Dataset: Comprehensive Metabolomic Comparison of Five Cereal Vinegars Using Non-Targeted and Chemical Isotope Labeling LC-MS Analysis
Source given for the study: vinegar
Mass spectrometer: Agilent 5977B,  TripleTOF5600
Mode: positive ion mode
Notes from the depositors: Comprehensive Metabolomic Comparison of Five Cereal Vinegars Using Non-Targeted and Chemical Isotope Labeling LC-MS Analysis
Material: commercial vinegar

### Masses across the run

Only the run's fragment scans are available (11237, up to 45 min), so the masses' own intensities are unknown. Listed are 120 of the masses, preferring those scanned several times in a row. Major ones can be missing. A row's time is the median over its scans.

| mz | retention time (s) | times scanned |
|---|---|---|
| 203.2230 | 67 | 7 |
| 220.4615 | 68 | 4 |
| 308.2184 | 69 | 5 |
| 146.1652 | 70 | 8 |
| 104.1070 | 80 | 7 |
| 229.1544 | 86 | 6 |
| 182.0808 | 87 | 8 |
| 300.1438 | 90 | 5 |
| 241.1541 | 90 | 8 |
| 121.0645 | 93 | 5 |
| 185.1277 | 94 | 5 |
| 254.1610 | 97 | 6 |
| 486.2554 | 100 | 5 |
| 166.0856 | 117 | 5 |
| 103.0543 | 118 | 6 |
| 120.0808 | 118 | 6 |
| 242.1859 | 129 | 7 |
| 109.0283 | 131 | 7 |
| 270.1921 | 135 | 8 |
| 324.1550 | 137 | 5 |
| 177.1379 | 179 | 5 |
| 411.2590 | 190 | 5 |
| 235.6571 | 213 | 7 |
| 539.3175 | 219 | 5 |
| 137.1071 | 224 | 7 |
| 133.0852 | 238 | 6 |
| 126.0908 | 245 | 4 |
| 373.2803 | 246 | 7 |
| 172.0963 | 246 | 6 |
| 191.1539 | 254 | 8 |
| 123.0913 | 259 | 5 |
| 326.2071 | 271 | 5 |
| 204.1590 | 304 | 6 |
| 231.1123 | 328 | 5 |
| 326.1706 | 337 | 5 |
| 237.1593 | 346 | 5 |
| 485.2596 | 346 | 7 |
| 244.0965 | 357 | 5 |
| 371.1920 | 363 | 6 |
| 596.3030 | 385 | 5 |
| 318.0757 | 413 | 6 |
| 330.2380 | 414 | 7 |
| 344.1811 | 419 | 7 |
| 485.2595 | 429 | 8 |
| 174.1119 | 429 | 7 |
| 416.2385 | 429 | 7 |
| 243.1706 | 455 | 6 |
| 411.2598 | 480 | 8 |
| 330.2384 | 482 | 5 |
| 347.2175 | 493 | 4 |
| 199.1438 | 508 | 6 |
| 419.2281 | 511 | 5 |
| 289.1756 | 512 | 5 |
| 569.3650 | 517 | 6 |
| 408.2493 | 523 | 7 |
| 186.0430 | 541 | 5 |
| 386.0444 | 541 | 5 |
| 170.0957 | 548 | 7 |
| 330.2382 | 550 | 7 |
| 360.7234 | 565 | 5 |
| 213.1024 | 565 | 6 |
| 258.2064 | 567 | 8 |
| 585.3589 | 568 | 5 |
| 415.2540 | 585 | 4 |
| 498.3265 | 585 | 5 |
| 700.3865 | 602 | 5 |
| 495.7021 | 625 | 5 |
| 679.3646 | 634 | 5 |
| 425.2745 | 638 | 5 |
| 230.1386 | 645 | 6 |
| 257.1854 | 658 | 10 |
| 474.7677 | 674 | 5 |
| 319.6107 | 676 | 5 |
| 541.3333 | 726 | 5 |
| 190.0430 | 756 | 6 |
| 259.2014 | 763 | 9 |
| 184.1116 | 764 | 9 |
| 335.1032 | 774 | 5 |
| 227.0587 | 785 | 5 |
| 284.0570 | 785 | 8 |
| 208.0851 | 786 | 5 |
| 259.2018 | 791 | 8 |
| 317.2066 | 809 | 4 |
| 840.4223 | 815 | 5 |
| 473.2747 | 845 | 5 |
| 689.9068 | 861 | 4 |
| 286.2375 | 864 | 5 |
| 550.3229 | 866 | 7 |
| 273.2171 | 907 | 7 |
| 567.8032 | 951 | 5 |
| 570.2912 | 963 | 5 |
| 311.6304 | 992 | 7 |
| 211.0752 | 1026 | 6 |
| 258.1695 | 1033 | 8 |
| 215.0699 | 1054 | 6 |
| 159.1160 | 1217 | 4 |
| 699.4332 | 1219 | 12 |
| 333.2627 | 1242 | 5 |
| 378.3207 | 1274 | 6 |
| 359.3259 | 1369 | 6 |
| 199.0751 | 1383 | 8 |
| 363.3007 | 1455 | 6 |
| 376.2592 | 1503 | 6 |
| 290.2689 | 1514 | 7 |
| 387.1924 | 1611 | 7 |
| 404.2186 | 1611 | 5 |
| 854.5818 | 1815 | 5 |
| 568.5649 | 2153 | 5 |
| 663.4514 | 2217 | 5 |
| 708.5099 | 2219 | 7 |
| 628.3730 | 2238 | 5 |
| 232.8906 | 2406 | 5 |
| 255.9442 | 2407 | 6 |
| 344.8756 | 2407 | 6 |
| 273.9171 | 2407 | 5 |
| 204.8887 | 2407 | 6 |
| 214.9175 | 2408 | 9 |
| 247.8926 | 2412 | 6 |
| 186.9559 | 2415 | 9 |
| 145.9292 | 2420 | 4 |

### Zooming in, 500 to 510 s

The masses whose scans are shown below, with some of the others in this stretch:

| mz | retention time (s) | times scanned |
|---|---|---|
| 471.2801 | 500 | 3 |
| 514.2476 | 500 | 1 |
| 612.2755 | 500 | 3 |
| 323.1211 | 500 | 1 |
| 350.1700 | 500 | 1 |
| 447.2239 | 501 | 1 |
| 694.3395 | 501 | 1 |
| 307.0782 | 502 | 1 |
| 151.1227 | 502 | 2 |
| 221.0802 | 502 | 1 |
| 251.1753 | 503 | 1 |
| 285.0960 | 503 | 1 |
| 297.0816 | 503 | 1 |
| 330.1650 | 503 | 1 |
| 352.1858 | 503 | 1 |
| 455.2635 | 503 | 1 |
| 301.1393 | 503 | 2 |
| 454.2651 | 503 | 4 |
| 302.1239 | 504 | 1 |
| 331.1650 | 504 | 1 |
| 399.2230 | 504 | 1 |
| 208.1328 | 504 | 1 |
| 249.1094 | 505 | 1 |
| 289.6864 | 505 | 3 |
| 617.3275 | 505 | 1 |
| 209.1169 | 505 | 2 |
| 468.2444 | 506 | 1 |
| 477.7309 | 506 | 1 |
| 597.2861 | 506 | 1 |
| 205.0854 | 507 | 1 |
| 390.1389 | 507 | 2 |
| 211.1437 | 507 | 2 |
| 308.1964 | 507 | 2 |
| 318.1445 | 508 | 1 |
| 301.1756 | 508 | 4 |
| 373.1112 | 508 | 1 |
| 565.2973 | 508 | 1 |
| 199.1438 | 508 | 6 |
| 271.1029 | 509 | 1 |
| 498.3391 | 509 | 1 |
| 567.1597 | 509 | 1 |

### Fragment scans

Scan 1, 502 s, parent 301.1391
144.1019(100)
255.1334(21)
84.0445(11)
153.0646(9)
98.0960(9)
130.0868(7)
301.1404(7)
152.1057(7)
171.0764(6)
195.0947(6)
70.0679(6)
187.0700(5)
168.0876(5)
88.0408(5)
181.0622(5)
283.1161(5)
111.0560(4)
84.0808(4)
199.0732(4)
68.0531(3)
Ion C13H21N2O6+, likely [M+H]+ of C13H20N2O6; structure open. Confidence 0.94.
Peaks:
  301.1404 C13H21N2O6+ precursor
  255.1334 C12H19N2O4+ loss of CH2O2
  181.0622 C8H9N2O3+
  171.0764 C7H11N2O3+
  168.0876 C5H14NO5+
  144.1019 C7H14NO2+
  130.0868 C6H12NO2+
  111.0560 C5H7N2O+
  98.0960 C6H12N+
  84.0445 C4H6NO+

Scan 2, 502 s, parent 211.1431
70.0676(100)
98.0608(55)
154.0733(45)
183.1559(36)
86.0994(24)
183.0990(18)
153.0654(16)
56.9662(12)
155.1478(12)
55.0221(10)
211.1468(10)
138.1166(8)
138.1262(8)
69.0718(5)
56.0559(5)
Composition C11H19N2O2+; not identified further. Much of the strong signal is not assigned to this ion.

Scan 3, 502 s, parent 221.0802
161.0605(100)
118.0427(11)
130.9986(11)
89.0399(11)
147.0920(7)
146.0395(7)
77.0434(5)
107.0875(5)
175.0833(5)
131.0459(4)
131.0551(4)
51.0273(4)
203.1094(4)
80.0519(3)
Ion C12H13O4+, likely [M+H]+ of C12H12O4; structure open. Confidence 0.79.
Peaks:
  161.0605 C10H9O2+ loss of C2H4O2

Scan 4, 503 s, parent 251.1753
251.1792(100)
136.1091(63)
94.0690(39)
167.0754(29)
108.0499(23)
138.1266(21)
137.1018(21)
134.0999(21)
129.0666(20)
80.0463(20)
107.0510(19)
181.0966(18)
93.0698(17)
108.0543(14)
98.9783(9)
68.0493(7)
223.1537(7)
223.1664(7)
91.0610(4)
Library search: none. No confident formula. Small ions: 93.0698 C7H9+, 68.0493 C4H6N+.

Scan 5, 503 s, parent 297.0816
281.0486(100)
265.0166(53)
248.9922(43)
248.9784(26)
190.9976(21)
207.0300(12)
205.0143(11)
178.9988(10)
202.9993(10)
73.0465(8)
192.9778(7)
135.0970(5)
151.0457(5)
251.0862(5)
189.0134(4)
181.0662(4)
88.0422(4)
Likely siloxane background ion. Confidence 0.95.

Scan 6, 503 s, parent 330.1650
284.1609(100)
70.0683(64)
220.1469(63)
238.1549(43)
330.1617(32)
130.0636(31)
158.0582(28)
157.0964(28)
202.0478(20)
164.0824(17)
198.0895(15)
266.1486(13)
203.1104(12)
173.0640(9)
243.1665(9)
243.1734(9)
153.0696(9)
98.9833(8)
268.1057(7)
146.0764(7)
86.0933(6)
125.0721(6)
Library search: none. No confident formula. Losses from the precursor: CH2O2 to 284.1609, CH2O2 + H2O to 266.1486. Small ions: 125.0721 C6H9N2O+.

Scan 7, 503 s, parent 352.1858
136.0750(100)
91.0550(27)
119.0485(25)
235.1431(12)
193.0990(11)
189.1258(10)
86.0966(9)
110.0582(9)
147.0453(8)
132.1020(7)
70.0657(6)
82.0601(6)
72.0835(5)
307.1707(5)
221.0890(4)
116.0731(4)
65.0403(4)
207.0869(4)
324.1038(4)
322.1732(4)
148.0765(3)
[M+H]+ of C17H25N3O5; a weak lead is Tyr-Gly-Leu, CC(C)CC(NC(=O)CNC(=O)C(N)Cc1ccc(O)cc1)C(=O)O or something close to it. Confidence 0.52.
Peaks:
  235.1431 C13H19N2O2+
  147.0453 C9H7O2+
  136.0750 C8H10NO+
  132.1020 C6H14NO2+
  119.0485 C8H7O+
  91.0550 C7H7+
  86.0966 C5H12N+
  70.0657 C4H8N+
Candidates for C17H25N3O5 [M+H]+, with the chance of each:
  24% Tyr-Gly-Leu, CC(C)CC(NC(=O)CNC(=O)C(N)Cc1ccc(O)cc1)C(=O)O
  7% Tyr-Gly-Ile, CCC(C)C(NC(=O)CNC(=O)C(N)Cc1ccc(O)cc1)C(=O)O
  69% none of these

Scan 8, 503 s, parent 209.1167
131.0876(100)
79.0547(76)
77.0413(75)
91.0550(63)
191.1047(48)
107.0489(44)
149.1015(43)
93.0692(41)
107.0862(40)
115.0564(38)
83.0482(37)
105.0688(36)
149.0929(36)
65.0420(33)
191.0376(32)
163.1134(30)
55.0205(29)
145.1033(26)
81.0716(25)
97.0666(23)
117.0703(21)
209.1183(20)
Composition C12H17O3+; not identified further. Much of the strong signal is not assigned to this ion.

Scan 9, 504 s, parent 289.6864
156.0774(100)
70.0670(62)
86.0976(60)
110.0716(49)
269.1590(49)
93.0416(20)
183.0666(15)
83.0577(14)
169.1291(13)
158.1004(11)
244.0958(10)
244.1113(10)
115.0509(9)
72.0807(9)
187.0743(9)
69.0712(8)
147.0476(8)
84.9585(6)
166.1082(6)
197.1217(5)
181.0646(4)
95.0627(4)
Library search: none. No confident formula. Small ions: 86.0976 C5H12N+, 72.0807 C4H10N+.

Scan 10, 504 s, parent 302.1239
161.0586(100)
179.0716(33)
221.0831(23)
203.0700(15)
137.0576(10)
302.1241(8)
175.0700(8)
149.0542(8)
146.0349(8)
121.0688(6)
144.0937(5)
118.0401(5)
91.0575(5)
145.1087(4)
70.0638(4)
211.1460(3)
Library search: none. No confident formula.

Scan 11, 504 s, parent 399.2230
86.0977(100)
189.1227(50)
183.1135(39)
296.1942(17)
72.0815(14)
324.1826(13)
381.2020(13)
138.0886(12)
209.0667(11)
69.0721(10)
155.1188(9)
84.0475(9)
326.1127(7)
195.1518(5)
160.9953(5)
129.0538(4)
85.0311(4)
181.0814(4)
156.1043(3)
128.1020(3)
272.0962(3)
Ion C18H31N4O6+, likely [M+H]+ of C18H30N4O6; structure open. Confidence 0.83. Class: Polypeptides.
Peaks:
  324.1826 C17H26NO5+ loss of CH5N3O
  209.0667 C8H9N4O3+
  189.1227 C8H17N2O3+
  183.1135 C9H15N2O2+
  155.1188 C8H15N2O+
  138.0886 C3H12N3O3+
  86.0977 C5H12N+
  72.0815 C4H10N+

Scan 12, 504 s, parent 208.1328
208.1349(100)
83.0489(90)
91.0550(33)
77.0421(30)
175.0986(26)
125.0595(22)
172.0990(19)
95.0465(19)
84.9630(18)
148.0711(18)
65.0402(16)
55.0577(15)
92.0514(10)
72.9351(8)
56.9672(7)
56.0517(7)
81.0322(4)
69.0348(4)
Composition C12H18NO2+; not identified further. Confidence 0.96.
Peaks:
  208.1349 C12H18NO2+ precursor
  175.0986 C11H13NO+•
  125.0595 C7H9O2+ loss of C5H9N
  91.0550 C7H7+
  83.0489 C5H7O+

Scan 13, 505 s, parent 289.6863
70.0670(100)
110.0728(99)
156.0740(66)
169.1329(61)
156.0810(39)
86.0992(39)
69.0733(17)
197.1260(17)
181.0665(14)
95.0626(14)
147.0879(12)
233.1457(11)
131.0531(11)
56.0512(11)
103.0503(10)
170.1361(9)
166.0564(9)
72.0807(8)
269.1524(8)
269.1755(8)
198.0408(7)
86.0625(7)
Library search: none. No confident formula. Small ions: 72.0807 C4H10N+.

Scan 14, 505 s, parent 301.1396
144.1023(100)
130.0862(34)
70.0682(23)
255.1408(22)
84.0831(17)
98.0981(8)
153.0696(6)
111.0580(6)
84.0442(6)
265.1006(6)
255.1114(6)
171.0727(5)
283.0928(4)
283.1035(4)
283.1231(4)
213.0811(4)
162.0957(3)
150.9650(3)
Ion C13H21N2O6+, likely [M+H]+ of C13H20N2O6; structure open. Confidence 0.90. Class: Carboxylic acids and derivatives. A better scan would help confirm this.
Peaks:
  153.0696 C12H9+
  144.1023 C7H14NO2+
  130.0862 C6H12NO2+
  84.0442 C4H6NO+

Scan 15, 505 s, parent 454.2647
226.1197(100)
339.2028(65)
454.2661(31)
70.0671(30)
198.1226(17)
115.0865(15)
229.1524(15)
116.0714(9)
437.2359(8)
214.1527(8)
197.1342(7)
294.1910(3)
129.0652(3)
Ion C21H36N5O6+, likely [M+H]+ of C21H35N5O6; structure open. Confidence 0.99. Class: Polypeptides.
Peaks:
  454.2661 C21H36N5O6+ precursor
  339.2028 C16H27N4O4+
  226.1197 C10H16N3O3+
  116.0714 C5H10NO2+
  115.0865 C5H11N2O+
Candidates for C21H35N5O6 [M+H]+, with the chance of each:
  6% CCC(C)C(NC(=O)C(CCC(N)=O)NC(=O)C1CCCN1)C(=O)N1CCCC1C(=O)O (in silico)
  6% CC(C)CC(NC(=O)C(CCC(N)=O)NC(=O)C1CCCN1)C(=O)N1CCCC1C(=O)O (in silico)
  88% none of these

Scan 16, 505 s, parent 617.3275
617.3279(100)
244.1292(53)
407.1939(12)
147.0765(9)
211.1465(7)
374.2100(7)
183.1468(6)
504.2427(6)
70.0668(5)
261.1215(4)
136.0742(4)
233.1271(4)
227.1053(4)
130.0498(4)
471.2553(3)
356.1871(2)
Ion C30H45N6O8+, likely [M+H]+ of C30H44N6O8; structure open. Confidence 0.99. Class: Polypeptides.
Peaks:
  617.3279 C30H45N6O8+ precursor
  504.2427 C24H34N5O7+
  471.2553 C20H35N6O7+
  407.1939 C19H27N4O6+
  244.1292 C10H18N3O4+
  227.1053 C11H11N6+
  147.0765 C5H11N2O3+
  130.0498 C5H8NO3+

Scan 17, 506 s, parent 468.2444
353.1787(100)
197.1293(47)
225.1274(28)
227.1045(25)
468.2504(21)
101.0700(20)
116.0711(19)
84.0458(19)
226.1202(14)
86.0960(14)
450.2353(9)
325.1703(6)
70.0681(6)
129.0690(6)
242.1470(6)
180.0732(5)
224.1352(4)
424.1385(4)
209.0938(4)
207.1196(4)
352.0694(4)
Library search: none. No confident formula. Small ions: 116.0711 C5H10NO2+, 101.0700 C4H9N2O+, 86.0960 C5H12N+.

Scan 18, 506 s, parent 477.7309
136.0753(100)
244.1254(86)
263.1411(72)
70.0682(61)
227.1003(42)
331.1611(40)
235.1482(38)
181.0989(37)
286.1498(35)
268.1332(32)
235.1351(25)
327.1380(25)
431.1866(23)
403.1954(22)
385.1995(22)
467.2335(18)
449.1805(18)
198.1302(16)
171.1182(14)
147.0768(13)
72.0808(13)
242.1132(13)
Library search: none. No confident formula. Small ions: 171.1182 C13H15+, 72.0808 C4H10N+.

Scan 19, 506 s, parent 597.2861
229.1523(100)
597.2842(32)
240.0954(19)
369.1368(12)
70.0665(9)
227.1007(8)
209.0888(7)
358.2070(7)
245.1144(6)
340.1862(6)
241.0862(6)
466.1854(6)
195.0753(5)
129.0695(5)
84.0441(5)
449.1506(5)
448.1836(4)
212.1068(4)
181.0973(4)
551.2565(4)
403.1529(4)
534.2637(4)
Ion C26H41N6O10+, likely [M+H]+ of C26H40N6O10; structure open. A better scan would help confirm this. Confidence 0.86.
Peaks:
  597.2842 C26H41N6O10+ precursor
  448.1836 C20H26N5O7+
  369.1368 C10H21N6O9+
  340.1862 C16H26N3O5+
  241.0862 C15H13O3+
  240.0954 C5H14N5O6+
  209.0888 C5H13N4O5+
  129.0695 C10H9+
  84.0441 C4H6NO+

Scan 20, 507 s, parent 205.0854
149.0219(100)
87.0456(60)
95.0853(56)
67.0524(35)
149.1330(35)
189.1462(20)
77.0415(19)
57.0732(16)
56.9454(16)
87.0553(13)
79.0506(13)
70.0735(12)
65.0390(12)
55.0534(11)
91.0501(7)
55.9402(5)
Best ion formula, uncertain: C12H13O3+. Much of the strong signal is not assigned to this ion.

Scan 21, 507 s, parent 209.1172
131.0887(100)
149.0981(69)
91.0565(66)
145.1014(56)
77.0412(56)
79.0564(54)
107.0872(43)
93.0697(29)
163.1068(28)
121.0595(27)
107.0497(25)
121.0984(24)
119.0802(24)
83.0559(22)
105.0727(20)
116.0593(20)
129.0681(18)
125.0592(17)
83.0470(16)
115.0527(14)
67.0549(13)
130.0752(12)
Composition C12H17O3+; not identified further. A better scan would help confirm this. Much of the strong signal is not assigned to this ion.

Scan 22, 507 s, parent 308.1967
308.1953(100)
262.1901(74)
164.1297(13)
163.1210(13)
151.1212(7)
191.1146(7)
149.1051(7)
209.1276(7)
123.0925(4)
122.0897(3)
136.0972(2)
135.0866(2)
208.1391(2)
Composition C16H26N3O3+; not identified further. Confidence 1.00.
Peaks:
  308.1953 C16H26N3O3+ precursor
  262.1901 C15H24N3O+ loss of CH2O2
  209.1276 C11H17N2O2+ loss of C5H9NO
  123.0925 C7H11N2+

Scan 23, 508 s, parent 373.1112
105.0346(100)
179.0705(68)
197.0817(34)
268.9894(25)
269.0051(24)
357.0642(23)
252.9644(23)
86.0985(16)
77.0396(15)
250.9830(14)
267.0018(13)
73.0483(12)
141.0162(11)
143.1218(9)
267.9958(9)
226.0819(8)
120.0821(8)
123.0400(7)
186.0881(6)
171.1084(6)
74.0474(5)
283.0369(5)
Likely O=C(OCC(O)COC1OC(C(=O)O)C(O)C(O)C1O)c1ccccc1 or a close isomer (C16H20O10, [M+H]+). Confidence 0.71.
Peaks:
  197.0817 C10H13O4+
  179.0705 C10H11O3+
  105.0346 C7H5O+
  77.0396 C6H5+
Candidates for C16H20O10 [M+H]+, with the chance of each:
  35% O=C(OCC(O)COC1OC(C(=O)O)C(O)C(O)C1O)c1ccccc1
  6% O=C(OCC(CO)OC1OC(C(=O)O)C(O)C(O)C1O)c1ccccc1 (in silico)
  59% none of these

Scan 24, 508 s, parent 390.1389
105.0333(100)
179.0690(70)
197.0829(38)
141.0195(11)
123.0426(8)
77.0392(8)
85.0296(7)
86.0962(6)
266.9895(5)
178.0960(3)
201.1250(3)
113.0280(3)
Appears at about the same time as scan 23, and together they fit one molecule, C16H20O10, as [M+H]+ there and [M+NH4]+ here. The ion is then C16H24NO10+.
Peaks:
  197.0829 C13H11NO+•
  141.0195 C6H5O4+
  105.0333 C7H5O+
  85.0296 C4H5O2+
  77.0392 C6H5+

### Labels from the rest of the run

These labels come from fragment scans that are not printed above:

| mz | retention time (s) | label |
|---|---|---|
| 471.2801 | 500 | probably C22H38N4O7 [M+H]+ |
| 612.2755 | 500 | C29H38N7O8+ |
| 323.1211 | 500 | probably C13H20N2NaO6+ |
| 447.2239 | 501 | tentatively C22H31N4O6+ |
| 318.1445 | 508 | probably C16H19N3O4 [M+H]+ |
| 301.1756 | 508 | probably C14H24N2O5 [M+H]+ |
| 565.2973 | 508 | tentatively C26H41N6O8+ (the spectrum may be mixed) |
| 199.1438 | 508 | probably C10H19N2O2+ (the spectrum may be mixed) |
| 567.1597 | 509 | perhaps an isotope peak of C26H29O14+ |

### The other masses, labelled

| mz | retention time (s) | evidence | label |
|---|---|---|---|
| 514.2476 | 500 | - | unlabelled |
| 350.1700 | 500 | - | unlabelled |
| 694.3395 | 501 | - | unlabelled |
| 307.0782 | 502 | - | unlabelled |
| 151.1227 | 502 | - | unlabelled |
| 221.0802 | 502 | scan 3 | probably C12H12O4 [M+H]+ |
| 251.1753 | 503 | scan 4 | unlabelled |
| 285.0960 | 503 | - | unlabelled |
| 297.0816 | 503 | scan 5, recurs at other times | probably a siloxane background ion (perhaps background, or a peak's tail) |
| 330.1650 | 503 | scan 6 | unlabelled |
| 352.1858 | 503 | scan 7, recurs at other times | tentatively Tyr-Gly-Leu or an isomer, C17H25N3O5 [M+H]+ (perhaps background, or a peak's tail) |
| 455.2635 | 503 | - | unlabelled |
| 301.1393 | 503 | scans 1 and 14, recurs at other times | probably C13H20N2O6 [M+H]+ (perhaps background, or a peak's tail) |
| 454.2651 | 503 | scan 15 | probably C21H35N5O6 [M+H]+ |
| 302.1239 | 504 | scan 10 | unlabelled |
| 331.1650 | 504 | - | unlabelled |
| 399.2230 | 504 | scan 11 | probably C18H30N4O6 [M+H]+ |
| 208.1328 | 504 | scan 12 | C12H18NO2+ |
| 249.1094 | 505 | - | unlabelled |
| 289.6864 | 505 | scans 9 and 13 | unlabelled |
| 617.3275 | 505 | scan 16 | probably C30H44N6O8 [M+H]+ |
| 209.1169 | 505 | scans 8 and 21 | probably C12H17O3+ (the spectrum may be mixed) |
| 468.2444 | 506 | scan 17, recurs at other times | unlabelled (perhaps background, or a peak's tail) |
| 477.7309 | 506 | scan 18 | unlabelled |
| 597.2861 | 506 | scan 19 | probably C26H40N6O10 [M+H]+ |
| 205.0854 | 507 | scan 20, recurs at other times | tentatively C12H13O3+ (the spectrum may be mixed) (perhaps background, or a peak's tail) |
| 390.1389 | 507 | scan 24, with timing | probably [M+NH4]+ of the molecule that gives 373.1112 (likely O=C(OCC(O)COC1OC(C(=O)O)C(O)C(O)C1O)c1ccccc1 or an isomer) |
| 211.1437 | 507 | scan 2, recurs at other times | probably C11H19N2O2+ (the spectrum may be mixed) (perhaps background, or a peak's tail) |
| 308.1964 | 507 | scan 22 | C16H26N3O3+ |
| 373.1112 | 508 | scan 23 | likely O=C(OCC(O)COC1OC(C(=O)O)C(O)C(O)C1O)c1ccccc1 or an isomer, C16H20O10 [M+H]+ |
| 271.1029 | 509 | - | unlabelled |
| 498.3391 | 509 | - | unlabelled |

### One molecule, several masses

- At 508 s, 2 masses probably come from one molecule, likely O=C(OCC(O)COC1OC(C(=O)O)C(O)C(O)C1O)c1ccccc1 or an isomer (C16H20O10): 373.1112 [M+H]+ and 390.1389 [M+NH4]+.